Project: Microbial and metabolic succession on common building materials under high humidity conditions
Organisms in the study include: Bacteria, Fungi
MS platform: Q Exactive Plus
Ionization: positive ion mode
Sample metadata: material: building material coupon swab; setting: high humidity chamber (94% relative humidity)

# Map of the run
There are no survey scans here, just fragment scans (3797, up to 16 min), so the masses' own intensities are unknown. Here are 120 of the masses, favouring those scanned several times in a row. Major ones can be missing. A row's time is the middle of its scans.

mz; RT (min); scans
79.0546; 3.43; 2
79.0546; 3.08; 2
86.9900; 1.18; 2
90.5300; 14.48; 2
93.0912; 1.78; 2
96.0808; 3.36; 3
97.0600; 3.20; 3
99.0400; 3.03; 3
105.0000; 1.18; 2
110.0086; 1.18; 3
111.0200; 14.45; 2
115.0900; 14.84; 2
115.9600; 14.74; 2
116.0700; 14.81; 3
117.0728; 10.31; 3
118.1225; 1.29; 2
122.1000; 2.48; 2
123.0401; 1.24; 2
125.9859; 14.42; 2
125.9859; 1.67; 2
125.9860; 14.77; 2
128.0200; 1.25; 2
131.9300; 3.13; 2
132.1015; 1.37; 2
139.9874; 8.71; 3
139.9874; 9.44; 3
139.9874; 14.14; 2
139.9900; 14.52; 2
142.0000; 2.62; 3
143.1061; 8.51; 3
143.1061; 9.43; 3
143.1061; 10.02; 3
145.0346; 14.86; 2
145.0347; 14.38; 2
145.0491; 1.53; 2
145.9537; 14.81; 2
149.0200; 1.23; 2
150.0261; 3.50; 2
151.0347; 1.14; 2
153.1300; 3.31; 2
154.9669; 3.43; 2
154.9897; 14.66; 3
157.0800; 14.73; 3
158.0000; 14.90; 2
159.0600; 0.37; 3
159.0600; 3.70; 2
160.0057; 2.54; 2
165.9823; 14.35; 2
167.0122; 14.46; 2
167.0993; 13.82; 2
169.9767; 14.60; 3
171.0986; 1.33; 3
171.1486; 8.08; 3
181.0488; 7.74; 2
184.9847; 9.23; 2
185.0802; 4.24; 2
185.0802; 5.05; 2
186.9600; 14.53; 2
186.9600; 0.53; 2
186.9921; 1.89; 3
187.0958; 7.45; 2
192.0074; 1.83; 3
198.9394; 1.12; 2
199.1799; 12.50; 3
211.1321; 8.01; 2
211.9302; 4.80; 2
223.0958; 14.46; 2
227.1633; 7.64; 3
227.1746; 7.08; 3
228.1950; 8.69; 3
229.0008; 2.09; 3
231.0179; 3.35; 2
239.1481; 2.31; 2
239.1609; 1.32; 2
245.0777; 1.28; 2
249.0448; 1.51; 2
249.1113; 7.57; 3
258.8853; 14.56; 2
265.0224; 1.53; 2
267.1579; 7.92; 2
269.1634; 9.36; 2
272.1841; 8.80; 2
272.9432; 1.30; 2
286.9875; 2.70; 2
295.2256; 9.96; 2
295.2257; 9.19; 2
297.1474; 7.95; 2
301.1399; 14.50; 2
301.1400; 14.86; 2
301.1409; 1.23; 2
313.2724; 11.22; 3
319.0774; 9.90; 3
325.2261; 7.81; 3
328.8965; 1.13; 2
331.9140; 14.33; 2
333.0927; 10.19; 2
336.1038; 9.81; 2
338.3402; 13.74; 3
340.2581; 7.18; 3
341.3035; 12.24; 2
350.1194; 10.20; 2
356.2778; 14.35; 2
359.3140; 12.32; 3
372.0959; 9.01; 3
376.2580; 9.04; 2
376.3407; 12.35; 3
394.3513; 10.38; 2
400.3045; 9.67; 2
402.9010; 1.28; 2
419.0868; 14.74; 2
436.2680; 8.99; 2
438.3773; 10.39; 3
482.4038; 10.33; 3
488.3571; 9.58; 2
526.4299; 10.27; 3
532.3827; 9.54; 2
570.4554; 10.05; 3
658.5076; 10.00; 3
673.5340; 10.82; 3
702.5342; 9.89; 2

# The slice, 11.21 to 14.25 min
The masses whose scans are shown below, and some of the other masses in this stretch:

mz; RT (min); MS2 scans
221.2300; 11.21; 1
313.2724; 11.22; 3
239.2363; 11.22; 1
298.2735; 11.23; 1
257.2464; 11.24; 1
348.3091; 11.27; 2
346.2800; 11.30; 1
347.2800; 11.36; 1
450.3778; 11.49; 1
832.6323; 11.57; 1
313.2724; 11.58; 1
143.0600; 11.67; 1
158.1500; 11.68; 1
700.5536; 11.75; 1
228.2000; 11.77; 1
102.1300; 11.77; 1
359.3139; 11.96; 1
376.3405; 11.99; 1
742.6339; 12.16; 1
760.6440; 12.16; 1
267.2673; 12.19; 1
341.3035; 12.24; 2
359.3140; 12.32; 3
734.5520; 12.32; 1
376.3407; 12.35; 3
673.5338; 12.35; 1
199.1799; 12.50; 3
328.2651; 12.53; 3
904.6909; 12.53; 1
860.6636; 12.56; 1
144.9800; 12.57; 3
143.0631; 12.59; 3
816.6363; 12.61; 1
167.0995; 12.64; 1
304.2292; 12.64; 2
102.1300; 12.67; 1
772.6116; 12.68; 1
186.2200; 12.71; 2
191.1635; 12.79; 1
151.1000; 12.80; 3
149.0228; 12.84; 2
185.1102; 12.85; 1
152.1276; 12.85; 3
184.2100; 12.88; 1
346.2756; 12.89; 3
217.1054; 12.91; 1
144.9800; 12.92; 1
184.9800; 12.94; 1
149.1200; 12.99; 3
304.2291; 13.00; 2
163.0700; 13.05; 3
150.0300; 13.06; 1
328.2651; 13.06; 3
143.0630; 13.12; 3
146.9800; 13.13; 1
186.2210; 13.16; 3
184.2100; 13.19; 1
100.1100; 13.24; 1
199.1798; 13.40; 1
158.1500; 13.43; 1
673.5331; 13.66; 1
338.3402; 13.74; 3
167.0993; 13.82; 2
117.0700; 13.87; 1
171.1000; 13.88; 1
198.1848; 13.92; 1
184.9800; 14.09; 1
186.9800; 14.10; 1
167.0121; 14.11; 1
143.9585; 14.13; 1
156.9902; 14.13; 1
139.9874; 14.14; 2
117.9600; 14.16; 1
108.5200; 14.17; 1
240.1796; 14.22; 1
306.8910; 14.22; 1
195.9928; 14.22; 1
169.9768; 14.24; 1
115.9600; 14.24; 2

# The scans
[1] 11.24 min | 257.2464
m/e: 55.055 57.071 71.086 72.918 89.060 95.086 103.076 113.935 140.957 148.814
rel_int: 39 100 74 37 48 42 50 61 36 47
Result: Likely formula C16H32O2 ([M+H]+, ion C16H33O2+).
Fragment ions: 103.076 C5H11O2+; 95.086 C7H11+; 71.086 C5H11+; 57.071 C4H9+; 55.055 C4H7+

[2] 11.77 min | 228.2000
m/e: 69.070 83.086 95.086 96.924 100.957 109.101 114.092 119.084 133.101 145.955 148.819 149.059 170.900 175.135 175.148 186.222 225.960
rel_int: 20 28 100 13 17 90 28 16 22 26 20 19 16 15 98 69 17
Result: Unassigned.

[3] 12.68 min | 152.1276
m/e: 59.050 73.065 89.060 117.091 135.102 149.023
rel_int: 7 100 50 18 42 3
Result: [M+NH4]+ of C6H14O3, probably 2-(2-Ethoxyethoxy)ethanol, CCOCCOCCO. Class: Organooxygen compounds.
Fragment ions: 135.102 C6H15O3+ loss of NH3; 117.091 C6H13O2+ loss of H2O + NH3; 89.060 C4H9O2+; 73.065 C4H9O+ (piece *CCOCC); 59.050 C3H7O+
Structure candidates for C6H14O3 [M+NH4]+, most likely first: 81% 2-(2-Ethoxyethoxy)ethanol, CCOCCOCCO; 19% other

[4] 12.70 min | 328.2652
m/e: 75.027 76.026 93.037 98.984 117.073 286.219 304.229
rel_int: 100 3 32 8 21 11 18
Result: Mass differences fit C3H6 to 286.219. Formula candidates: C19H38NOS+, score 0.39.

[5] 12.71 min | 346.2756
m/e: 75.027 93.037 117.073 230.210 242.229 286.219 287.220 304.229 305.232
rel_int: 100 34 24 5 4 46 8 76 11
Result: Mass differences fit C3H6 to 304.229. Formula candidates: C19H40NO2S+, score 0.12.

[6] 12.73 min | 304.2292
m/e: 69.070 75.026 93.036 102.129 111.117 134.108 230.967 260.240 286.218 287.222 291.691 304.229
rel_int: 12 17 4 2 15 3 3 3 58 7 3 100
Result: Mass differences fit H2O to 286.218. Formula candidates: C16H34NO2S+, score 0.60. Top candidate: [M+H]+ of C16H33NO2S. Under C16H34NO2S+: assigned product ions: 286.218 C16H32NOS+, 260.240 C15H34NS+, 111.117 C8H15+, 93.036 C3H9OS+, 75.026 C3H7S+, 69.070 C5H9+.

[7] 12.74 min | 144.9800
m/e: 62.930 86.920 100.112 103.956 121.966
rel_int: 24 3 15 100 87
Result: Likely inorganic or metal-containing ion.

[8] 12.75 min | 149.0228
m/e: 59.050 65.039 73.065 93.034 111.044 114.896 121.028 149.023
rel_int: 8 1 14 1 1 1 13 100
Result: Composition C8H5O3+; not identified further.

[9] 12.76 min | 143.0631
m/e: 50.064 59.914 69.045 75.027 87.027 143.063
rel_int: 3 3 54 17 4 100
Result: Likely formula C6H10N2S ([M+H]+, ion C6H11N2S+).
Fragment ions: 143.063 C6H11N2S+ precursor; 87.027 C4H7S+ loss of C2H4N2; 75.027 C3H7S+ loss of C3H4N2; 69.045 C3H5N2+ loss of C3H6S

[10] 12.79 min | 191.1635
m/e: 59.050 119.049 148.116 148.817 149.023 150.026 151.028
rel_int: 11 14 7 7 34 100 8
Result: Tentative composition C10H23O3+. Some main peaks are unassigned, so the spectrum may be mixed.

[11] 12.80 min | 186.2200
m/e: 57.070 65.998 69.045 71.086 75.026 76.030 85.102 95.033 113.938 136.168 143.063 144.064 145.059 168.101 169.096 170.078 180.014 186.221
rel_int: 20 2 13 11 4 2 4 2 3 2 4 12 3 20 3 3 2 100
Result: Composition C12H28N+; not identified further.

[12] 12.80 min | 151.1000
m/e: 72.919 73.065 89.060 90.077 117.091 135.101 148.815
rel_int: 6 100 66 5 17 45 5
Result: Unknown.

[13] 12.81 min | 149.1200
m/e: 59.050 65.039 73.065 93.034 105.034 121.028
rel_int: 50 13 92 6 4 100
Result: No annotation.

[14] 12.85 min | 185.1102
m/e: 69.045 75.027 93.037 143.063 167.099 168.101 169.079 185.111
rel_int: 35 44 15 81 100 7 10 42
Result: Mass differences fit H2O to 167.099, C3H6 to 143.063. Fragments with one fitting formula: 69.045 C3H5N2+.

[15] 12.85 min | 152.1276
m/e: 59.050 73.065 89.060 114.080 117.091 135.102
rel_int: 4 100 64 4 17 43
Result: [M+NH4]+ of C6H14O3, probably 2-(2-Ethoxyethoxy)ethanol, CCOCCOCCO. Class: Organooxygen compounds.
Fragment ions: 135.102 C6H15O3+ loss of NH3; 117.091 C6H13O2+ loss of H2O + NH3; 89.060 C4H9O2+; 73.065 C4H9O+ (piece *CCOCC); 59.050 C3H7O+
Structure candidates for C6H14O3 [M+NH4]+, most likely first: 81% 2-(2-Ethoxyethoxy)ethanol, CCOCCOCCO; 19% other

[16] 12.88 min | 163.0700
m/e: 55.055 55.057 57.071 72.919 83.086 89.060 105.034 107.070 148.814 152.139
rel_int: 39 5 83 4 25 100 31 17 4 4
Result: Fragments with one fitting formula: 107.070 C4H11O3+, 89.060 C4H9O2+. Often a marker: 89.060 (polyethylene glycol unit); isomers are possible. Formula candidates: C5H11N2O4+, score 0.29.

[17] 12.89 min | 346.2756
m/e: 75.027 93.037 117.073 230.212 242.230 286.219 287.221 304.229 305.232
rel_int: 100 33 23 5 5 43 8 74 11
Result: Mass differences fit C3H6 to 304.229. Formula candidates: C19H40NO2S+, score 0.10.

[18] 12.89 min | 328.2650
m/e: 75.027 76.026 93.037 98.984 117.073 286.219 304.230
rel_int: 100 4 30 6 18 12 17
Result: Mass differences fit C3H6 to 286.219. Formula candidates: C19H38NOS+, score 0.18.

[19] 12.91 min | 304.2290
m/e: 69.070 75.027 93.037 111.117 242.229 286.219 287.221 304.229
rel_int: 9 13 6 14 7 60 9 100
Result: Mass differences fit H2O to 286.219. Formula candidates: C16H34NO2S+, score 0.52. Top candidate: [M+H]+ of C16H33NO2S. Under C16H34NO2S+: peaks explained: 286.219 C16H32NOS+, 111.117 C8H15+, 93.037 C3H9OS+, 75.027 C3H7S+, 69.070 C5H9+.

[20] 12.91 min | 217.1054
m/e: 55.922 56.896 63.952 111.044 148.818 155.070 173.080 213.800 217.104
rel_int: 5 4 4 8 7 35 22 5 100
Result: Composition C9H14N4NaO+; not identified further. A better scan would help confirm this.

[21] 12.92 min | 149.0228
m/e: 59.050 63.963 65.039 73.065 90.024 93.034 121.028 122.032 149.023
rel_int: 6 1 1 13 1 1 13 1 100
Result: Composition C8H5O3+; not identified further. A better scan would help confirm this.

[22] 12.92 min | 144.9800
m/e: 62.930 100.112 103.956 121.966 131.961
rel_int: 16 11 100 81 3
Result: Likely inorganic or metal-containing ion.

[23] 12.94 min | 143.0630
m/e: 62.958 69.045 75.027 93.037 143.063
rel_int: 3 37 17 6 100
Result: Likely formula C6H10N2S ([M+H]+, ion C6H11N2S+). A better scan would help confirm this.
Fragment ions: 143.063 C6H11N2S+ precursor; 75.027 C3H7S+ loss of C3H4N2; 69.045 C3H5N2+ loss of C3H6S
Structure candidates for C6H10N2S [M+H]+, most likely first: 11% 2-pyrazol-1-ylpropane-2-thiol, CC(C)(S)n1cccn1; 5% 1-imidazol-1-ylpropane-2-thiol, CC(S)Cn1ccnc1; 5% 3-imidazol-1-ylpropane-1-thiol, SCCCn1ccnc1; 79% other

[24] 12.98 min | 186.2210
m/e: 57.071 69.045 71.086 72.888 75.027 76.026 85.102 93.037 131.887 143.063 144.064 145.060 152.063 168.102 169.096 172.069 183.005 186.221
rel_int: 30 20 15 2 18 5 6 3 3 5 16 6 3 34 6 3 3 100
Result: Composition C12H28N+; not identified further.

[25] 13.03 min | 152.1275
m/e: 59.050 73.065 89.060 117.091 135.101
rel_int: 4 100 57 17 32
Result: [M+NH4]+ of C6H14O3, probably 2-(2-Ethoxyethoxy)ethanol, CCOCCOCCO.
Fragment ions: 135.101 C6H15O3+ loss of NH3; 117.091 C6H13O2+ loss of H2O + NH3; 89.060 C4H9O2+; 73.065 C4H9O+ (piece *CCOCC); 59.050 C3H7O+
Structure candidates for C6H14O3 [M+NH4]+, most likely first: 81% 2-(2-Ethoxyethoxy)ethanol, CCOCCOCCO; 19% other

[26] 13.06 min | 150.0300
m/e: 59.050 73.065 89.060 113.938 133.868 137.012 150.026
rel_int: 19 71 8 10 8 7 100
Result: Fragments with one fitting formula: 73.065 C4H9O+, 59.050 C3H7O+.

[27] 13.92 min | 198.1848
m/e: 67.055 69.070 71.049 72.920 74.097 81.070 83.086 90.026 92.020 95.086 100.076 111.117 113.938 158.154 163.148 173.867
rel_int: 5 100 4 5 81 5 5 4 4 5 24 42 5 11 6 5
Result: Composition C12H24NO+; not identified further.
Fragment ions: 163.148 C12H19+ loss of H2O + NH3; 158.154 C9H20NO+ loss of C3H4; 111.117 C8H15+ loss of C4H9NO; 100.076 C5H10NO+ loss of C7H14; 95.086 C7H11+; 83.086 C6H11+; 81.070 C6H9+; 74.097 C4H12N+; 71.049 C4H7O+; 69.070 C5H9+; 67.055 C5H7+

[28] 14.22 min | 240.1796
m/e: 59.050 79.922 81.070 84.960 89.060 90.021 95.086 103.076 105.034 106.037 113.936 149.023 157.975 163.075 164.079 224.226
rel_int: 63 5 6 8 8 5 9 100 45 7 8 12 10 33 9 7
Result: [M+NH4]+ of C10H22O5, probably Tetraglyme, COCCOCCOCCOCCOC. A better scan would help confirm this.
Fragment ions: 103.076 C5H11O2+ (piece *CCOCCOC); 95.086 C7H11+; 89.060 C4H9O2+ (piece *COCCOC); 81.070 C6H9+; 59.050 C3H7O+
Structure candidates for C10H22O5 [M+NH4]+, most likely first: 86% Tetraglyme, COCCOCCOCCOCCOC; 14% other

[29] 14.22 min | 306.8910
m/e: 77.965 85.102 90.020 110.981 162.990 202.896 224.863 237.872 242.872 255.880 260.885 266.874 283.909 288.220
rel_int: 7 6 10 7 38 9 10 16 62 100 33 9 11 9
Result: Likely inorganic or metal-containing ion.

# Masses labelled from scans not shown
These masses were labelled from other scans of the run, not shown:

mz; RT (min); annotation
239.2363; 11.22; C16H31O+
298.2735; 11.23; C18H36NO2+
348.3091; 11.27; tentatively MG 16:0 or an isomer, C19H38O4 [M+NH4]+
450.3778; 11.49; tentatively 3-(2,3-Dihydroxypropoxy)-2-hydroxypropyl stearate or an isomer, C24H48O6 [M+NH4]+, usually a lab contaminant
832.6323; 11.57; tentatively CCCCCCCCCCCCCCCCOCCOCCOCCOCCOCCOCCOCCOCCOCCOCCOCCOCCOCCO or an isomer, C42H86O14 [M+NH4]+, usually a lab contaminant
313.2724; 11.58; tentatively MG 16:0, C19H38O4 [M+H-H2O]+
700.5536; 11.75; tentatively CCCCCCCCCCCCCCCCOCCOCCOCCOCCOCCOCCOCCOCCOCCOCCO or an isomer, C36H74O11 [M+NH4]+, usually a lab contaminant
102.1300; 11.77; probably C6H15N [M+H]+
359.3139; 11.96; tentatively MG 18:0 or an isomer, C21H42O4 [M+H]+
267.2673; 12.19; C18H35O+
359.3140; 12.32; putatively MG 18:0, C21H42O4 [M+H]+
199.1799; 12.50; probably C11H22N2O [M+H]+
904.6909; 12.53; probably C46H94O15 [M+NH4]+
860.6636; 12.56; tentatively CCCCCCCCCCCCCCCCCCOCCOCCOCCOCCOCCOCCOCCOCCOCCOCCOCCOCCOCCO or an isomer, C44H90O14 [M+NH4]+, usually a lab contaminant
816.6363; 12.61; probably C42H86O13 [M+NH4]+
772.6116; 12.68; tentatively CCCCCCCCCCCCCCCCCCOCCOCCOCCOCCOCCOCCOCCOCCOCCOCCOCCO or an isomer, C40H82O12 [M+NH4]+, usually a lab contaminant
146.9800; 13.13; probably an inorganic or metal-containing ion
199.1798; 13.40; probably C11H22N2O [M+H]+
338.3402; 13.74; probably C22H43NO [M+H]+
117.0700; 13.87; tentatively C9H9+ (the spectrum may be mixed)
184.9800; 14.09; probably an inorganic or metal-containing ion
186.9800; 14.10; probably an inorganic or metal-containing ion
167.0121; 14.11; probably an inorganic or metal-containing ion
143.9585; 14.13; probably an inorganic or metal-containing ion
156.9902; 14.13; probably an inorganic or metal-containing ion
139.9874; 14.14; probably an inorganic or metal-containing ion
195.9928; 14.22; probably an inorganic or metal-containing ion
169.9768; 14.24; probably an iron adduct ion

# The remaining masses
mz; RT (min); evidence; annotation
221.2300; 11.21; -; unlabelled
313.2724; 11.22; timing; probably [M+H-H2O]+ of the molecule that gives 348.3091 (tentatively MG 16:0 or an isomer)
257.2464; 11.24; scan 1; probably C16H32O2 [M+H]+
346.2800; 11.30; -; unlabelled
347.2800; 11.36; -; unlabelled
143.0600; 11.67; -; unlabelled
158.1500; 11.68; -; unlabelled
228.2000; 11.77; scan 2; unlabelled
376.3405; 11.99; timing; probably [M+NH4]+ of the molecule that gives 359.3139 (tentatively MG 18:0 or an isomer)
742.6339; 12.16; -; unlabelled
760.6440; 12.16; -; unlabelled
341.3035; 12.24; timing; probably [M+H-H2O]+ of the molecule that gives 359.3140 (putatively MG 18:0)
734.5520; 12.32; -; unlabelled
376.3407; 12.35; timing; probably [M+NH4]+ of the molecule that gives 359.3140 (putatively MG 18:0)
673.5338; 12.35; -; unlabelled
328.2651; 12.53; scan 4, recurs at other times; unlabelled (perhaps background, or a peak's tail)
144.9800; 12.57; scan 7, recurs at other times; probably an inorganic or metal-containing ion (perhaps background, or a peak's tail)
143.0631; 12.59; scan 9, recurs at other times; probably C6H10N2S [M+H]+ (perhaps background, or a peak's tail)
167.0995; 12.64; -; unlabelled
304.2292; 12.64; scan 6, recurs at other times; unlabelled (perhaps background, or a peak's tail)
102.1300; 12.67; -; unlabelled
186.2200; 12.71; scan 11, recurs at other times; probably C12H28N+ (perhaps background, or a peak's tail)
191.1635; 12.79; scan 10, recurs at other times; tentatively C10H23O3+ (the spectrum may be mixed) (perhaps background, or a peak's tail)
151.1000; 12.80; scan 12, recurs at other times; unlabelled (perhaps background, or a peak's tail)
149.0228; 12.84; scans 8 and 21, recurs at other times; probably C8H5O3+ (perhaps background, or a peak's tail)
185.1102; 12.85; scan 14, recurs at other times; unlabelled (perhaps background, or a peak's tail)
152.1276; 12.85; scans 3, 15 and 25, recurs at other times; likely 2-(2-Ethoxyethoxy)ethanol, C6H14O3 [M+NH4]+, usually a lab contaminant (perhaps background, or a peak's tail)
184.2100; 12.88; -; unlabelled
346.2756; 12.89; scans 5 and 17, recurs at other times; unlabelled (perhaps background, or a peak's tail)
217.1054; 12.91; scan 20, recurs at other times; probably C9H14N4NaO+ (perhaps background, or a peak's tail)
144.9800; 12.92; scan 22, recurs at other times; probably an inorganic or metal-containing ion (perhaps background, or a peak's tail)
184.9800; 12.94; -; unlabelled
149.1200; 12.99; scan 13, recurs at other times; unlabelled (perhaps background, or a peak's tail)
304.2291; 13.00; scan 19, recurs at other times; unlabelled (perhaps background, or a peak's tail)
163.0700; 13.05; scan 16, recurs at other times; unlabelled (perhaps background, or a peak's tail)
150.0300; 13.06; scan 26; unlabelled
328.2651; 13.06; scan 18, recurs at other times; unlabelled (perhaps background, or a peak's tail)
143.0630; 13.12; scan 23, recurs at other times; probably C6H10N2S [M+H]+ (perhaps background, or a peak's tail)
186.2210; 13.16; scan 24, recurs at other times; probably C12H28N+ (perhaps background, or a peak's tail)
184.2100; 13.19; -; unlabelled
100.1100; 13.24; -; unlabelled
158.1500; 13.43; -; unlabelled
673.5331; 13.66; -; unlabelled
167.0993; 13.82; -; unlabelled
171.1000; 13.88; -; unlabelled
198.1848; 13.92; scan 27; C12H24NO+
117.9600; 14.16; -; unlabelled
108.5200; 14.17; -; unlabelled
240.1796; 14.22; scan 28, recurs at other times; likely Tetraglyme, C10H22O5 [M+NH4]+, usually a lab contaminant (perhaps background, or a peak's tail)
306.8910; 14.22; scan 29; probably an inorganic or metal-containing ion
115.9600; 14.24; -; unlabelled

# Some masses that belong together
- At 11.27 min, 2 masses probably come from one molecule, tentatively MG 16:0 or an isomer (C19H38O4): 348.3091 [M+NH4]+ and 313.2724 [M+H-H2O]+.
- At 11.96 min, 2 masses probably come from one molecule, tentatively MG 18:0 or an isomer (C21H42O4): 359.3139 [M+H]+ and 376.3405 [M+NH4]+.
- At 12.32 min, 3 masses probably come from one molecule, putatively MG 18:0 (C21H42O4): 359.3140 [M+H]+, 376.3407 [M+NH4]+ and 341.3035 [M+H-H2O]+.